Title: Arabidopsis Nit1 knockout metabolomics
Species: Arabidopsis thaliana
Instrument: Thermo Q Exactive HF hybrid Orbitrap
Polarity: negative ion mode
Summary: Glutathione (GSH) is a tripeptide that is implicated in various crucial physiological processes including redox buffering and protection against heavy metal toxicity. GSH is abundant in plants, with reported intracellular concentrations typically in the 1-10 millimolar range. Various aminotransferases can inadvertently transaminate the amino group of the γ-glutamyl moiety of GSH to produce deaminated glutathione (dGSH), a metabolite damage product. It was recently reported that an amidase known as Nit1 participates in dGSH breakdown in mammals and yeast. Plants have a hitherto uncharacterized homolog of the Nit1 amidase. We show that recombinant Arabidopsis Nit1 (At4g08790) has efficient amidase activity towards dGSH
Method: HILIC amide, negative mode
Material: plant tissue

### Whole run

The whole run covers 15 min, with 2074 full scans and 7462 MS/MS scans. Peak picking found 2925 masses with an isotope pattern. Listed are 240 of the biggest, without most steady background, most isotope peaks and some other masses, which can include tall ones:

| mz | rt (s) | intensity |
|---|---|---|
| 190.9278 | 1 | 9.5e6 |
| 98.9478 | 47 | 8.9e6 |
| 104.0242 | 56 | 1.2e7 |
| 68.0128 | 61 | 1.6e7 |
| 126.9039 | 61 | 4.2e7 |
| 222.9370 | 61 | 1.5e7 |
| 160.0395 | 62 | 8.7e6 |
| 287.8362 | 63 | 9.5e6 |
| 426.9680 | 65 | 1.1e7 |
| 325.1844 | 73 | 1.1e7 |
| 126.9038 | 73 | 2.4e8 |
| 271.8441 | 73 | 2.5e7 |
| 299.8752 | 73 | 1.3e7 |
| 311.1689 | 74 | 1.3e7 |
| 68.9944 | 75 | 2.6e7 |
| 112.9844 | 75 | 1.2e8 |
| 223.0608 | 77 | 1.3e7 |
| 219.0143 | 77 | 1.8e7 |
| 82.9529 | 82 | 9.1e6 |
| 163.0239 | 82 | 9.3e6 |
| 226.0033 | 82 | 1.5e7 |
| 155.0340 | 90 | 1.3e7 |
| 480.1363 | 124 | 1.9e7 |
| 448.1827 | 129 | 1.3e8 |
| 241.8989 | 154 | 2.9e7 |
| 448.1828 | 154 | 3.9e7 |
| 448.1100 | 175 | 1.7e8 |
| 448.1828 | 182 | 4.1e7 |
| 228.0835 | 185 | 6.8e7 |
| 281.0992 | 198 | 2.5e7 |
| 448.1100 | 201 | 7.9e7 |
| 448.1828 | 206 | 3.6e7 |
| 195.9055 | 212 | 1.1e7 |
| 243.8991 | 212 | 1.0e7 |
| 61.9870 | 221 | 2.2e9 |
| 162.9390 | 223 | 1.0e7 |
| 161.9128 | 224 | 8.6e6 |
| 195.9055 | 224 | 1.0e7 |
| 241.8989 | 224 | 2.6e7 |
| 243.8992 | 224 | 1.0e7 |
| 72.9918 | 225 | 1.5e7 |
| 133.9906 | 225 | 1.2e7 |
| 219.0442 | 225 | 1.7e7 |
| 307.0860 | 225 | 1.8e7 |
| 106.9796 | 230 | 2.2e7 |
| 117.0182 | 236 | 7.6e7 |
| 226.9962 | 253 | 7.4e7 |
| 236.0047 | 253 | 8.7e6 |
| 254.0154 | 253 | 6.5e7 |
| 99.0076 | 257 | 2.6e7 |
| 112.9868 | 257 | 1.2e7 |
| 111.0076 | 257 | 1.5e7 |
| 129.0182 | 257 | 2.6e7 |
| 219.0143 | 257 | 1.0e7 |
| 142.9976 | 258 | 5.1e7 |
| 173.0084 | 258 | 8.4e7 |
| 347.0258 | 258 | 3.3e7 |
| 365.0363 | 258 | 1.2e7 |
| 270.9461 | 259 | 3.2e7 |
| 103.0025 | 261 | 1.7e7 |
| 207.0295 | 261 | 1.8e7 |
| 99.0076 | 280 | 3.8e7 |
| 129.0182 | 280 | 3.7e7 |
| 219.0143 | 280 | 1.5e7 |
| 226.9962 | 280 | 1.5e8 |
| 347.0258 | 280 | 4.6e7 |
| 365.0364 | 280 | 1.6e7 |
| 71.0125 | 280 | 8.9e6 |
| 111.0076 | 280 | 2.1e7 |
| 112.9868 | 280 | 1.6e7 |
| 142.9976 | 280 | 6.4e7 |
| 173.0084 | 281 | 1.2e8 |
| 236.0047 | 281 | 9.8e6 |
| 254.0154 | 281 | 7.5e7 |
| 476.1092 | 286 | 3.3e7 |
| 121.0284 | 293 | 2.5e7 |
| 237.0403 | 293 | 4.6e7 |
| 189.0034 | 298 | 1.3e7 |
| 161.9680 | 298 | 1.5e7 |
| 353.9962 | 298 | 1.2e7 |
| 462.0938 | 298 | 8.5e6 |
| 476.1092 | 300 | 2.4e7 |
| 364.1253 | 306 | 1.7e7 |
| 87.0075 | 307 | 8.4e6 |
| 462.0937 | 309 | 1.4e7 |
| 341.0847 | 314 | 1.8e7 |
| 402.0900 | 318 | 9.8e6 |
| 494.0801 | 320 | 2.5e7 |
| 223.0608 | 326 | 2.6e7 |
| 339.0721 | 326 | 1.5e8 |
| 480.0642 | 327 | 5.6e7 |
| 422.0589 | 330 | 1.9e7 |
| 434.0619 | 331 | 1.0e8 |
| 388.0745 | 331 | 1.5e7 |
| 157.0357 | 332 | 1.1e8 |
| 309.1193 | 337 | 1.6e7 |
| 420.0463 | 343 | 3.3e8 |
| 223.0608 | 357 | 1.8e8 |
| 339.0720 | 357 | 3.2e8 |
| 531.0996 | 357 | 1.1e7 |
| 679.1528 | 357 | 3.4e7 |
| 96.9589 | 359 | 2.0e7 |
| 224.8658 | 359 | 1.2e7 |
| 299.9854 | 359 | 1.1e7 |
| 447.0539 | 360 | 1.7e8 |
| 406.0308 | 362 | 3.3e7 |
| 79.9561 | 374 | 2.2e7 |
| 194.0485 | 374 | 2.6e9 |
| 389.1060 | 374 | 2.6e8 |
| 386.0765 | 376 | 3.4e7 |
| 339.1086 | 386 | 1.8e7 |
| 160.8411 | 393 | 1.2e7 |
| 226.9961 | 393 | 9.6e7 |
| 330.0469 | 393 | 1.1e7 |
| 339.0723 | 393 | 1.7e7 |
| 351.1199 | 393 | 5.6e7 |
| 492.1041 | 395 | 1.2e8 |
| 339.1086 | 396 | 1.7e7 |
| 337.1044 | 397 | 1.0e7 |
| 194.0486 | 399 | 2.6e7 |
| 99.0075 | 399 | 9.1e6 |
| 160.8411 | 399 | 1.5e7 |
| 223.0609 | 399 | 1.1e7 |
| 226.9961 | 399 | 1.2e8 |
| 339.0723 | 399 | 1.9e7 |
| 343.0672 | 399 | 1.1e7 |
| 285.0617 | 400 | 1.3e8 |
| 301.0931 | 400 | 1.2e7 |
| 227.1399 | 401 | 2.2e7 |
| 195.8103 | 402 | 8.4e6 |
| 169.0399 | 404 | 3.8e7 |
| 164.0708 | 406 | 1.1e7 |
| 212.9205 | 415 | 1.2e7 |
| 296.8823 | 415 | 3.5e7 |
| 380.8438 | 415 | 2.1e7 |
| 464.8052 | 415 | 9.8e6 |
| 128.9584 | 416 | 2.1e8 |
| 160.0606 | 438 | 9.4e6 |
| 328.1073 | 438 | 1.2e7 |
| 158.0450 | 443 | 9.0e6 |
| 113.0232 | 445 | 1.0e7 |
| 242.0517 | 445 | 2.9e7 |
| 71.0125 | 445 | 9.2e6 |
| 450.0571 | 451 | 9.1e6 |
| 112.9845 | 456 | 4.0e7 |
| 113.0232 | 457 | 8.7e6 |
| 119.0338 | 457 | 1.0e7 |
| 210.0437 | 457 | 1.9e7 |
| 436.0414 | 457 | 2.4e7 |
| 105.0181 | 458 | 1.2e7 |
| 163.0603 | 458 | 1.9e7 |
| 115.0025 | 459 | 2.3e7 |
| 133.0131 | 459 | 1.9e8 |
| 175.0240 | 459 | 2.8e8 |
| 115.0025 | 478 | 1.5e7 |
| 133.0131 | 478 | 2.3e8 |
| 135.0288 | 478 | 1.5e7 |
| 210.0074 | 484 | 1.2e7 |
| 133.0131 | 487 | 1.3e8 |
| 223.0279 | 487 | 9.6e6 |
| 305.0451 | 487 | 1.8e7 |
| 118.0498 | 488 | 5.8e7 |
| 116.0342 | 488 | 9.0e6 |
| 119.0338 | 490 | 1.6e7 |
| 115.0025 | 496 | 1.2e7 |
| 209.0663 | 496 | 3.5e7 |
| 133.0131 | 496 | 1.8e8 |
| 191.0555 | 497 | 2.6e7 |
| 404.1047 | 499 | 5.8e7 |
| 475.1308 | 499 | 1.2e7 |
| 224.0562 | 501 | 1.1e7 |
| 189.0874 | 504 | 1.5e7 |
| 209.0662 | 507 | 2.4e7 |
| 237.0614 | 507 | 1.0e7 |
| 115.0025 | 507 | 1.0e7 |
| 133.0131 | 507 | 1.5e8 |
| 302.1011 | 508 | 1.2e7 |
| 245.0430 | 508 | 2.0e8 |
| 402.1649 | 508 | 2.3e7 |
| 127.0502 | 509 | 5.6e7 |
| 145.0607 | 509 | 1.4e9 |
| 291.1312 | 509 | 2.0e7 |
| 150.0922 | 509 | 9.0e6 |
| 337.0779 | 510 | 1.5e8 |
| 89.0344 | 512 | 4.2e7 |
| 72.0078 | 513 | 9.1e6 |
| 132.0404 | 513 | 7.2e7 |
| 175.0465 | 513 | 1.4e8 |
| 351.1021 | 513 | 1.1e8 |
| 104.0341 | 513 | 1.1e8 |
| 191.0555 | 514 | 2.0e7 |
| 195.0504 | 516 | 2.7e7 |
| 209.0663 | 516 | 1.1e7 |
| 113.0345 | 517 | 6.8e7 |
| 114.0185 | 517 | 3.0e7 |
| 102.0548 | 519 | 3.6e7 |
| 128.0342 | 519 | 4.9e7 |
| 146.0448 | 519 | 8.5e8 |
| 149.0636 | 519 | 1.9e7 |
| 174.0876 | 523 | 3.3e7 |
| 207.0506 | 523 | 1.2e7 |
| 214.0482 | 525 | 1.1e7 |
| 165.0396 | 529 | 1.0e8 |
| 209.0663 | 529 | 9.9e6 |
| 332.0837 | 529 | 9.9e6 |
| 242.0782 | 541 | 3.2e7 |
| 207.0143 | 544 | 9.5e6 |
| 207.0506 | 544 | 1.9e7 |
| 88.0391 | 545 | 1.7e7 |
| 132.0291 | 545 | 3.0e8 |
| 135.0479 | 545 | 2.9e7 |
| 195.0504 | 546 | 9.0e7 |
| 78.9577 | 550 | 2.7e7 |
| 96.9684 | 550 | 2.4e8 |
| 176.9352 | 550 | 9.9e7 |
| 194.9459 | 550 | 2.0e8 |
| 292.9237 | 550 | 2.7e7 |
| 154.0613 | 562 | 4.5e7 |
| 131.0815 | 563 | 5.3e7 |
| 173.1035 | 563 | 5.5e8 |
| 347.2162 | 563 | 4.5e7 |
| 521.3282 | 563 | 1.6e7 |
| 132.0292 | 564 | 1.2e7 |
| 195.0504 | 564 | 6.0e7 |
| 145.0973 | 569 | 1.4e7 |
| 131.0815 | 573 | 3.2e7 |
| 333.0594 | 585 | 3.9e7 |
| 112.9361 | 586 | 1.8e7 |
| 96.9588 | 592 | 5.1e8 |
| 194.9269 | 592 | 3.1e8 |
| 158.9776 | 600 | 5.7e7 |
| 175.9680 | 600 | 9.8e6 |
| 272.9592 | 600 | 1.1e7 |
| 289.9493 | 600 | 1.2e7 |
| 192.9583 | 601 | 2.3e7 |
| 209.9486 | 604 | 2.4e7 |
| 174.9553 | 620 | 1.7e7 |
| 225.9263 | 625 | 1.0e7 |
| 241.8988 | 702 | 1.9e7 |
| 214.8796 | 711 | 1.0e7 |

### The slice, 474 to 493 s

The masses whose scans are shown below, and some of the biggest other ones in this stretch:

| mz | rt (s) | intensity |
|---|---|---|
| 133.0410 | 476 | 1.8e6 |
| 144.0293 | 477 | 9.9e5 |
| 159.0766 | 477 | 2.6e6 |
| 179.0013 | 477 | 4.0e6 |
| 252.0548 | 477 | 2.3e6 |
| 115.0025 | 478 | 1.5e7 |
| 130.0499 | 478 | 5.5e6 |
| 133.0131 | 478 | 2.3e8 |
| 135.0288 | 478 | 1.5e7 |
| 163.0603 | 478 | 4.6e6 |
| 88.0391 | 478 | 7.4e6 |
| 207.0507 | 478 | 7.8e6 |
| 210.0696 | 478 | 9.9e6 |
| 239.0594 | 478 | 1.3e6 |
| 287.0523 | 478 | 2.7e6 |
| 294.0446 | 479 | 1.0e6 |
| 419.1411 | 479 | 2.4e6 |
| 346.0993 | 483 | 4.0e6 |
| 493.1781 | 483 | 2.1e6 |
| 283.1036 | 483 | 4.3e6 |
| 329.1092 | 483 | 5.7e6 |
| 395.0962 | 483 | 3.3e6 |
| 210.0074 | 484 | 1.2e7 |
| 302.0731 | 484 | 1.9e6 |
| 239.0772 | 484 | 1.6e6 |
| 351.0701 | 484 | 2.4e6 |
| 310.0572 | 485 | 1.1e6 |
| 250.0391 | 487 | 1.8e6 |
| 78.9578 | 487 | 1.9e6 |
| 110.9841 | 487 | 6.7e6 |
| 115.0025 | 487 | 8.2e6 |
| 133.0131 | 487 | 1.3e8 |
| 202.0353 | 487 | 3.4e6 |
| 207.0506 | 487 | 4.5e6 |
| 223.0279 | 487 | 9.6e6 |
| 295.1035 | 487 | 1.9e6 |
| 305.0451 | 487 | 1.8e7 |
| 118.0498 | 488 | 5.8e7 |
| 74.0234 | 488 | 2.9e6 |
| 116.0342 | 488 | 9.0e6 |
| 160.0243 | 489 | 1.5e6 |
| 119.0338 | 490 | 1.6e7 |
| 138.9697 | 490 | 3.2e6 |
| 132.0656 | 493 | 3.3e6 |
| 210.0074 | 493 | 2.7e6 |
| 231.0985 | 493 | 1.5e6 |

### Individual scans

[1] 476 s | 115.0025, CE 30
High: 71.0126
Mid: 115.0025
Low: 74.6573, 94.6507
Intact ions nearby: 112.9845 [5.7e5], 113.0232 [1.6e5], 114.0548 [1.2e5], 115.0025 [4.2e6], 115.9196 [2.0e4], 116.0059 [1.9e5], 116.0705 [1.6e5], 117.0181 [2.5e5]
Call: C4H3O4-; most likely C4H4O4 as [M-H]-. No structure assigned. A better scan would help confirm this. (p = 0.71).
Chance of each structure for C4H4O4 [M-H]-:
Fumaric acid, O=C(O)C=CC(=O)O: 0.32
2-oxooxetane-3-carboxylic acid, O=C(O)C1COC1=O: 0.05
3-hydroxy-4-oxobut-2-enoic acid, O=CC(O)=CC(=O)O: 0.03
not listed: 0.60
Peak formulas, by exact mass:
115.0025 C4H3O4- precursor
71.0126 C3H3O2-

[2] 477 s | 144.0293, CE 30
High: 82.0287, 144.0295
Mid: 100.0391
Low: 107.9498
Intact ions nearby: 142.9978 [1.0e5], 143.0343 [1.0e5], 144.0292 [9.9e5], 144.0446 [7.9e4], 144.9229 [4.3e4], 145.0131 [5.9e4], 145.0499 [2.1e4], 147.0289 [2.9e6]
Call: C5H6NO4-; most likely C5H7NO4 as [M-H]-. No structure assigned. (p = 0.81).
Chance of each structure for C5H7NO4 [M-H]-:
alpha-Ketoglutaramate, NC(=O)CCC(=O)C(=O)O: 0.12
not listed: 0.88
Peak formulas, by exact mass:
144.0295 C5H6NO4- precursor
100.0391 C4H6NO2-
82.0287 C4H4NO-

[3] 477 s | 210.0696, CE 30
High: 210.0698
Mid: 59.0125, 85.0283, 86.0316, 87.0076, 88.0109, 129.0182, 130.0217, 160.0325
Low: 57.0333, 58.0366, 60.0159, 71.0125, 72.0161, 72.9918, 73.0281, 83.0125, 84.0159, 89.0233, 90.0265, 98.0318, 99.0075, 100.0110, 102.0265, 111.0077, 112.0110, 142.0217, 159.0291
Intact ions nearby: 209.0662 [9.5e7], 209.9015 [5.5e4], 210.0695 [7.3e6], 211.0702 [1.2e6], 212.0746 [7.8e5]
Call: The ion is C7H13O7-. What was isolated is the M+1 isotope of that ion.

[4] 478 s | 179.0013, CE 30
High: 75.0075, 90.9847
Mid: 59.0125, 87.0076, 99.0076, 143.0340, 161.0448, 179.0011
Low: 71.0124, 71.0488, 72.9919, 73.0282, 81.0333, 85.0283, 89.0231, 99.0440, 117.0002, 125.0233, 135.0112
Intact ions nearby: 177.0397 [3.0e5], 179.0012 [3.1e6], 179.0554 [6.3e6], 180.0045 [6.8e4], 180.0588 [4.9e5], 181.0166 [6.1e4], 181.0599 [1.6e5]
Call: Tentative formulas, best first: C5H7O5S- 0.84. If right, neutral C5H8O5S, [M-H]-. Assuming C5H7O5S-: fragments: 135.0112 C4H7O3S-, 99.0076 C4H3O3-, 90.9847 C2H3O2S-, 87.0076 C3H3O3-, 81.0333 C5H5O-, 75.0075 C2H3O3-, 73.0282 C3H5O2-, 72.9919 C2HO3-, 71.0124 C3H3O2-, 59.0125 C2H3O2-. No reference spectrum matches. The spectrum may be mixed.

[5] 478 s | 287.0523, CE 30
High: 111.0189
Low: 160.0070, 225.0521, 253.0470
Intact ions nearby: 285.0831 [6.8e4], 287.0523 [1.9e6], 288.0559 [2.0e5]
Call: Tentative composition C10H11N2O8-. (p = 0.76).
Peak formulas, by exact mass:
111.0189 C4H3N2O2-

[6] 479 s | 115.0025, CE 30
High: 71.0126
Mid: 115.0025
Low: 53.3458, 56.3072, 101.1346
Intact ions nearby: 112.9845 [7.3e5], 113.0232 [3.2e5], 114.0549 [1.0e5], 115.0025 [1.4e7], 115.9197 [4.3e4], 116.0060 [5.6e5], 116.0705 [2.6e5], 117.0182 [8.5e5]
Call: C4H3O4-; most likely C4H4O4 as [M-H]-. No structure assigned. A better scan would help confirm this. (p = 0.79).
Chance of each structure for C4H4O4 [M-H]-:
Fumaric acid, O=C(O)C=CC(=O)O: 0.33
2-oxooxetane-3-carboxylic acid, O=C(O)C1COC1=O: 0.05
3-hydroxy-4-oxobut-2-enoic acid, O=CC(O)=CC(=O)O: 0.03
not listed: 0.59
Peak formulas, by exact mass:
115.0025 C4H3O4- precursor
71.0126 C3H3O2-

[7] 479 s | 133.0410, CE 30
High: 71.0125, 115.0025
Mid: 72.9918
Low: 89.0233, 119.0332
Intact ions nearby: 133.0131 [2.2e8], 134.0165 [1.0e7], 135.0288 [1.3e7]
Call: No formula scored well. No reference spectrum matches. The spectrum may be mixed.

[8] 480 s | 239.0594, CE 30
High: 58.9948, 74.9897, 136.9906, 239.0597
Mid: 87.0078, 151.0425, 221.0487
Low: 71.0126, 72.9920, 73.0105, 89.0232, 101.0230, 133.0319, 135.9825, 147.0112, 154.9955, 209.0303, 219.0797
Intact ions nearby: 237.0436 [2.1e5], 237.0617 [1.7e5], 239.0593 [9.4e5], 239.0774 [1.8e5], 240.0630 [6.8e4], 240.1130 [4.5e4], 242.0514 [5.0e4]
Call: Tentative composition C8H15O6S-. (p = 0.76).
Peak formulas, by exact mass:
239.0597 C8H15O6S- precursor
221.0487 C8H13O5S-
151.0425 C5H11O3S-
147.0112 C5H7O3S-
136.9906 C3H5O4S-
87.0078 C3H3O3-
74.9897 C2H3OS-
58.9948 C2H3S-

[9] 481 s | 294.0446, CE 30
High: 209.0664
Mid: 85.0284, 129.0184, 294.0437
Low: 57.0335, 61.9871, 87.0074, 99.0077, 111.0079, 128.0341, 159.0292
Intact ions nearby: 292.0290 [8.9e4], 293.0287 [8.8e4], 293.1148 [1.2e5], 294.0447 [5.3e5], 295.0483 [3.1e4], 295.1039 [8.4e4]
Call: Tentative formulas, best first: C13H12NO5S- 0.78. If right, neutral C13H13NO5S, [M-H]-. Assuming C13H12NO5S-: fragment formulas: 159.0292 C6H7O5-, 129.0184 C5H5O4-, 87.0074 C3H3O3-, 85.0284 C4H5O2-. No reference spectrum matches.

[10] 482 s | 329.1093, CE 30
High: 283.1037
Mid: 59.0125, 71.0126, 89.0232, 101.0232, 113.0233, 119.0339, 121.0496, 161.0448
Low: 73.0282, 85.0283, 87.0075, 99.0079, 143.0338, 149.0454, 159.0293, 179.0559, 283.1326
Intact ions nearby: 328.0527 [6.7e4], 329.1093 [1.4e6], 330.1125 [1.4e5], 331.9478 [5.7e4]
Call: The ion is C11H21O11-. (p = 1.00).
Peak formulas, by exact mass:
179.0559 C6H11O6-
161.0448 C6H9O5-
121.0496 C4H9O4-
119.0339 C4H7O4-
113.0233 C5H5O3-
101.0232 C4H5O3-
89.0232 C3H5O3-
71.0126 C3H3O2-
59.0125 C2H3O2-

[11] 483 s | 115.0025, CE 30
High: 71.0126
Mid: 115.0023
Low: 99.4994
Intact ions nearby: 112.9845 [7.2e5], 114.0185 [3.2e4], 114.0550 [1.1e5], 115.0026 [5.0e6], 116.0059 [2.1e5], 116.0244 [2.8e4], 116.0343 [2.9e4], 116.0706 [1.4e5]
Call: C4H3O4-; most likely C4H4O4 as [M-H]-. No structure assigned. A better scan would help confirm this. (p = 0.77).
Chance of each structure for C4H4O4 [M-H]-:
Fumaric acid, O=C(O)C=CC(=O)O: 0.31
3-hydroxy-4-oxobut-2-enoic acid, O=CC(O)=CC(=O)O: 0.03
2-methyl-3-oxooxirane-2-carboxylic acid, CC1(C(=O)O)OC1=O: 0.03
not listed: 0.63
Peak formulas, by exact mass:
115.0023 C4H3O4- precursor
71.0126 C3H3O2-

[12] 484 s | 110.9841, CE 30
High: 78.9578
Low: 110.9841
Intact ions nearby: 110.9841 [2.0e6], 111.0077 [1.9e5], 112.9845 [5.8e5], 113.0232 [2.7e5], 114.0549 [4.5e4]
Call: [M-H]- of CH5O4P; best candidate, uncertain: Methyl dihydrogen phosphate, COP(=O)(O)O. A better scan would help confirm this. (p = 0.69).
Chance of each structure for CH5O4P [M-H]-:
Methyl dihydrogen phosphate, COP(=O)(O)O: 0.69
not listed: 0.31
Peak formulas, by exact mass:
110.9841 CH4O4P- precursor
78.9578 O3P-

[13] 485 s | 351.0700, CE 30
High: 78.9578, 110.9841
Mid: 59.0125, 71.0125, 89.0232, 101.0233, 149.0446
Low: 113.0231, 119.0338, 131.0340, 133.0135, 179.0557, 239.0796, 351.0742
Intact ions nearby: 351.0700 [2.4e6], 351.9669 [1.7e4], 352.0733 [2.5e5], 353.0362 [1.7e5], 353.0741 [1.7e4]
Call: Tentative formulas, best first: C9H20O12P- 0.50; C10H16N4O8P- 0.49. If right, neutral C9H21O12P, [M-H]-. Assuming C9H20O12P-: fragments: 149.0446 C5H9O5-, 131.0340 C5H7O4-, 119.0338 C4H7O4-, 113.0231 C5H5O3-, 110.9841 CH4O4P-, 101.0233 C4H5O3-, 89.0232 C3H5O3-, 78.9578 O3P-, 71.0125 C3H3O2-, 59.0125 C2H3O2-. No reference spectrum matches.

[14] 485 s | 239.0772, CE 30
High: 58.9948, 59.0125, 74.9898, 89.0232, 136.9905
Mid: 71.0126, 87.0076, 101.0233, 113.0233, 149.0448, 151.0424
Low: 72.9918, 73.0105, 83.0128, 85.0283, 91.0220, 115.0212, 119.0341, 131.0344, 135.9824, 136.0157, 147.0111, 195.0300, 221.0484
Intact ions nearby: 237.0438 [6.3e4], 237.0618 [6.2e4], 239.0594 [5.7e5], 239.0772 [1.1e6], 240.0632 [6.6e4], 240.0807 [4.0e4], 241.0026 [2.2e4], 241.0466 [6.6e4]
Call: C8H15O8-; most likely C8H16O8 as [M-H]-. No structure assigned.

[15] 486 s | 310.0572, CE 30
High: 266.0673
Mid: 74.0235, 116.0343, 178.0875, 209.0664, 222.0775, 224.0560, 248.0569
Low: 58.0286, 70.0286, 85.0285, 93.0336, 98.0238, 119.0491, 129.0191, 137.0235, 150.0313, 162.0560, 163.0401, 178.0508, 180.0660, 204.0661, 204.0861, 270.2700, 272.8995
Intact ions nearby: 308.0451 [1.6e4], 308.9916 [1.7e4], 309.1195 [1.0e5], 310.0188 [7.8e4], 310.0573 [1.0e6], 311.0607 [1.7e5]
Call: The ion is C13H12NO8-.

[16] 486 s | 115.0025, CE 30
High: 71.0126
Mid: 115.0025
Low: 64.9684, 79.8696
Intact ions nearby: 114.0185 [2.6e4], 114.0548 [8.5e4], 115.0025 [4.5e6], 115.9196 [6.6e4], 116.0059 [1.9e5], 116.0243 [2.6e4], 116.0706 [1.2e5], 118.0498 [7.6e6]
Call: C4H3O4-; most likely C4H4O4 as [M-H]-. No structure assigned. A better scan would help confirm this. (p = 0.84).
Chance of each structure for C4H4O4 [M-H]-:
Fumaric acid, O=C(O)C=CC(=O)O: 0.33
3-hydroxy-4-oxobut-2-enoic acid, O=CC(O)=CC(=O)O: 0.03
not listed: 0.64
Peak formulas, by exact mass:
115.0025 C4H3O4- precursor
71.0126 C3H3O2-

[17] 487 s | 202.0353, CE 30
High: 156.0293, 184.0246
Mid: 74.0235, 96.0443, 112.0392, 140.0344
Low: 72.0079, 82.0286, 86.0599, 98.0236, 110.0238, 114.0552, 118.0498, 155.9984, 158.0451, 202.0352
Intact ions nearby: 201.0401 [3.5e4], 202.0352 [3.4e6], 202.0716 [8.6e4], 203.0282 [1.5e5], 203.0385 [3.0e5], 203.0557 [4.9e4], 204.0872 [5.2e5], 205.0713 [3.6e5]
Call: The ion is C7H8NO6-. (p = 1.00). Class: Carboxylic acids and derivatives.
Peak formulas, by exact mass:
202.0352 C7H8NO6- precursor
184.0246 C7H6NO5-
156.0293 C6H6NO4-
140.0344 C6H6NO3-
118.0498 C4H8NO3-
112.0392 C5H6NO2-
110.0238 C5H4NO2-
96.0443 C5H6NO-
86.0599 C4H8NO-
82.0286 C4H4NO-
74.0235 C2H4NO2-

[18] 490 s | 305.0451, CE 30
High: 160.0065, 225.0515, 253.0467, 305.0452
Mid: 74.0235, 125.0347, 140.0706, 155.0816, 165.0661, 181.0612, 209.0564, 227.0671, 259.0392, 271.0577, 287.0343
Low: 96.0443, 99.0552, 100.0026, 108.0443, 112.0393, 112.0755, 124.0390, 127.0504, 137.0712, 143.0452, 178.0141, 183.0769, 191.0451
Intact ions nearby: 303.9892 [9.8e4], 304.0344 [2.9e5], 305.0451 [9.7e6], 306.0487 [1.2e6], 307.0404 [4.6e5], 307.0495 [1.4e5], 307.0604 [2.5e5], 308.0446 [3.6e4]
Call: Tentative composition C10H13N2O7S-.

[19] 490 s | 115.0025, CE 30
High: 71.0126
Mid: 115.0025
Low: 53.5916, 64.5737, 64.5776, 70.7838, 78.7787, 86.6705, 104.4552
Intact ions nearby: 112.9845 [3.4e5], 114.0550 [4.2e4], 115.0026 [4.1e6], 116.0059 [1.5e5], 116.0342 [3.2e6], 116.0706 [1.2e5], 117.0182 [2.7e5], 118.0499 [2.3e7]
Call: C4H3O4-; most likely C4H4O4 as [M-H]-. No structure assigned. A better scan would help confirm this. (p = 0.85).
Chance of each structure for C4H4O4 [M-H]-:
Fumaric acid, O=C(O)C=CC(=O)O: 0.33
3-hydroxy-4-oxobut-2-enoic acid, O=CC(O)=CC(=O)O: 0.03
not listed: 0.64
Peak formulas, by exact mass:
115.0025 C4H3O4- precursor
71.0126 C3H3O2-

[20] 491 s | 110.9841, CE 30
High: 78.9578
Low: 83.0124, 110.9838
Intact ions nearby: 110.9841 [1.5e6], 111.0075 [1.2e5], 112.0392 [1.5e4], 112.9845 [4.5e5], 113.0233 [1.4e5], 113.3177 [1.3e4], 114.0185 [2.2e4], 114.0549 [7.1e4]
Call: [M-H]- of CH5O4P; best candidate, uncertain: Methyl dihydrogen phosphate, COP(=O)(O)O. A better scan would help confirm this. (p = 0.69).
Chance of each structure for CH5O4P [M-H]-:
Methyl dihydrogen phosphate, COP(=O)(O)O: 0.69
not listed: 0.31
Peak formulas, by exact mass:
110.9838 CH4O4P- precursor
78.9578 O3P-

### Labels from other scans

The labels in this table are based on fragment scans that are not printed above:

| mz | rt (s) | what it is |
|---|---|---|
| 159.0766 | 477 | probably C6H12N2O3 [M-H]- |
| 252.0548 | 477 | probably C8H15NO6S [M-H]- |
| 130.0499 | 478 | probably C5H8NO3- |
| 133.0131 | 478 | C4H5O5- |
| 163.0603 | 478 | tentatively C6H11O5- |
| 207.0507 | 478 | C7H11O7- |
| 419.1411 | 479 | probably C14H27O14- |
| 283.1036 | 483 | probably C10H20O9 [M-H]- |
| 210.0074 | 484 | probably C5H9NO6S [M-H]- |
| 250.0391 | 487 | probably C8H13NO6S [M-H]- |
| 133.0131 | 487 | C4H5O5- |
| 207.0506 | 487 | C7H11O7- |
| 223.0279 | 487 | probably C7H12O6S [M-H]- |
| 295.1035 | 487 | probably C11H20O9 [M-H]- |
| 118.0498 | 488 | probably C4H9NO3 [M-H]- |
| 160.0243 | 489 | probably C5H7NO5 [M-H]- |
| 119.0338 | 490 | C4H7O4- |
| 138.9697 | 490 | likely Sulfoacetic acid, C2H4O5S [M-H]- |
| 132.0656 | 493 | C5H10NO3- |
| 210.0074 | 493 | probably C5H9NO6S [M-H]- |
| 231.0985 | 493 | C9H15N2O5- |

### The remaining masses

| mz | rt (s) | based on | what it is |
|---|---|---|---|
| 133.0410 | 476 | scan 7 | no label |
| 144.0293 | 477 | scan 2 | probably C5H7NO4 [M-H]- |
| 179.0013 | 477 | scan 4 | no label |
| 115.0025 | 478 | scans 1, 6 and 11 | probably C4H4O4 [M-H]- |
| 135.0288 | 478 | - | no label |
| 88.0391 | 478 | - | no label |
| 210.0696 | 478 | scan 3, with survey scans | probably an isotope peak of 209.0662 |
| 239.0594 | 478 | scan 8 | tentatively C8H15O6S- |
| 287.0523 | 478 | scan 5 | tentatively C10H11N2O8- |
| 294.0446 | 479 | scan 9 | no label |
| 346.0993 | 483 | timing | probably [M+NO3]- of the molecule that gives 283.1036 (C10H20O9) |
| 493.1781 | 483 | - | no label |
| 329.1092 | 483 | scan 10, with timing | probably [M+HCOO]- of the molecule that gives 283.1036 (C10H20O9) |
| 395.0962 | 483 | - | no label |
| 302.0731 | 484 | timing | probably [M+NO3]- of the molecule that gives 239.0772 (C8H16O8) |
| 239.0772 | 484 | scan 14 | probably C8H16O8 [M-H]- |
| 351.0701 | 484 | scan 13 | no label |
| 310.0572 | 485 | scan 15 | probably C13H12NO8- |
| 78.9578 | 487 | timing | probably an in-source fragment of the molecule that gives 110.9841 (tentatively Methyl dihydrogen phosphate) |
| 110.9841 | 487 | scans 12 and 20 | tentatively Methyl dihydrogen phosphate, CH5O4P [M-H]- |
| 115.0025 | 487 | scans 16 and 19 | probably C4H4O4 [M-H]- |
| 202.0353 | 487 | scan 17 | C7H8NO6- |
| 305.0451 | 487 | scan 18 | tentatively C10H13N2O7S- |
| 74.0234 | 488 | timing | probably an in-source fragment of the molecule that gives 305.0451 (tentatively C10H13N2O7S-) |
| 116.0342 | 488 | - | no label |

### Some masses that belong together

- At 483 s, 3 masses probably come from one molecule, C10H20O9: 283.1036 [M-H]-, 329.1092 [M+HCOO]- and 346.0993 [M+NO3]-.
- At 484 s, 2 masses probably come from one molecule, C8H16O8: 239.0772 [M-H]- and 302.0731 [M+NO3]-.
- At 487 s, 2 masses probably come from one molecule, tentatively Methyl dihydrogen phosphate (CH5O4P): 110.9841 [M-H]- and 78.9578 fragment.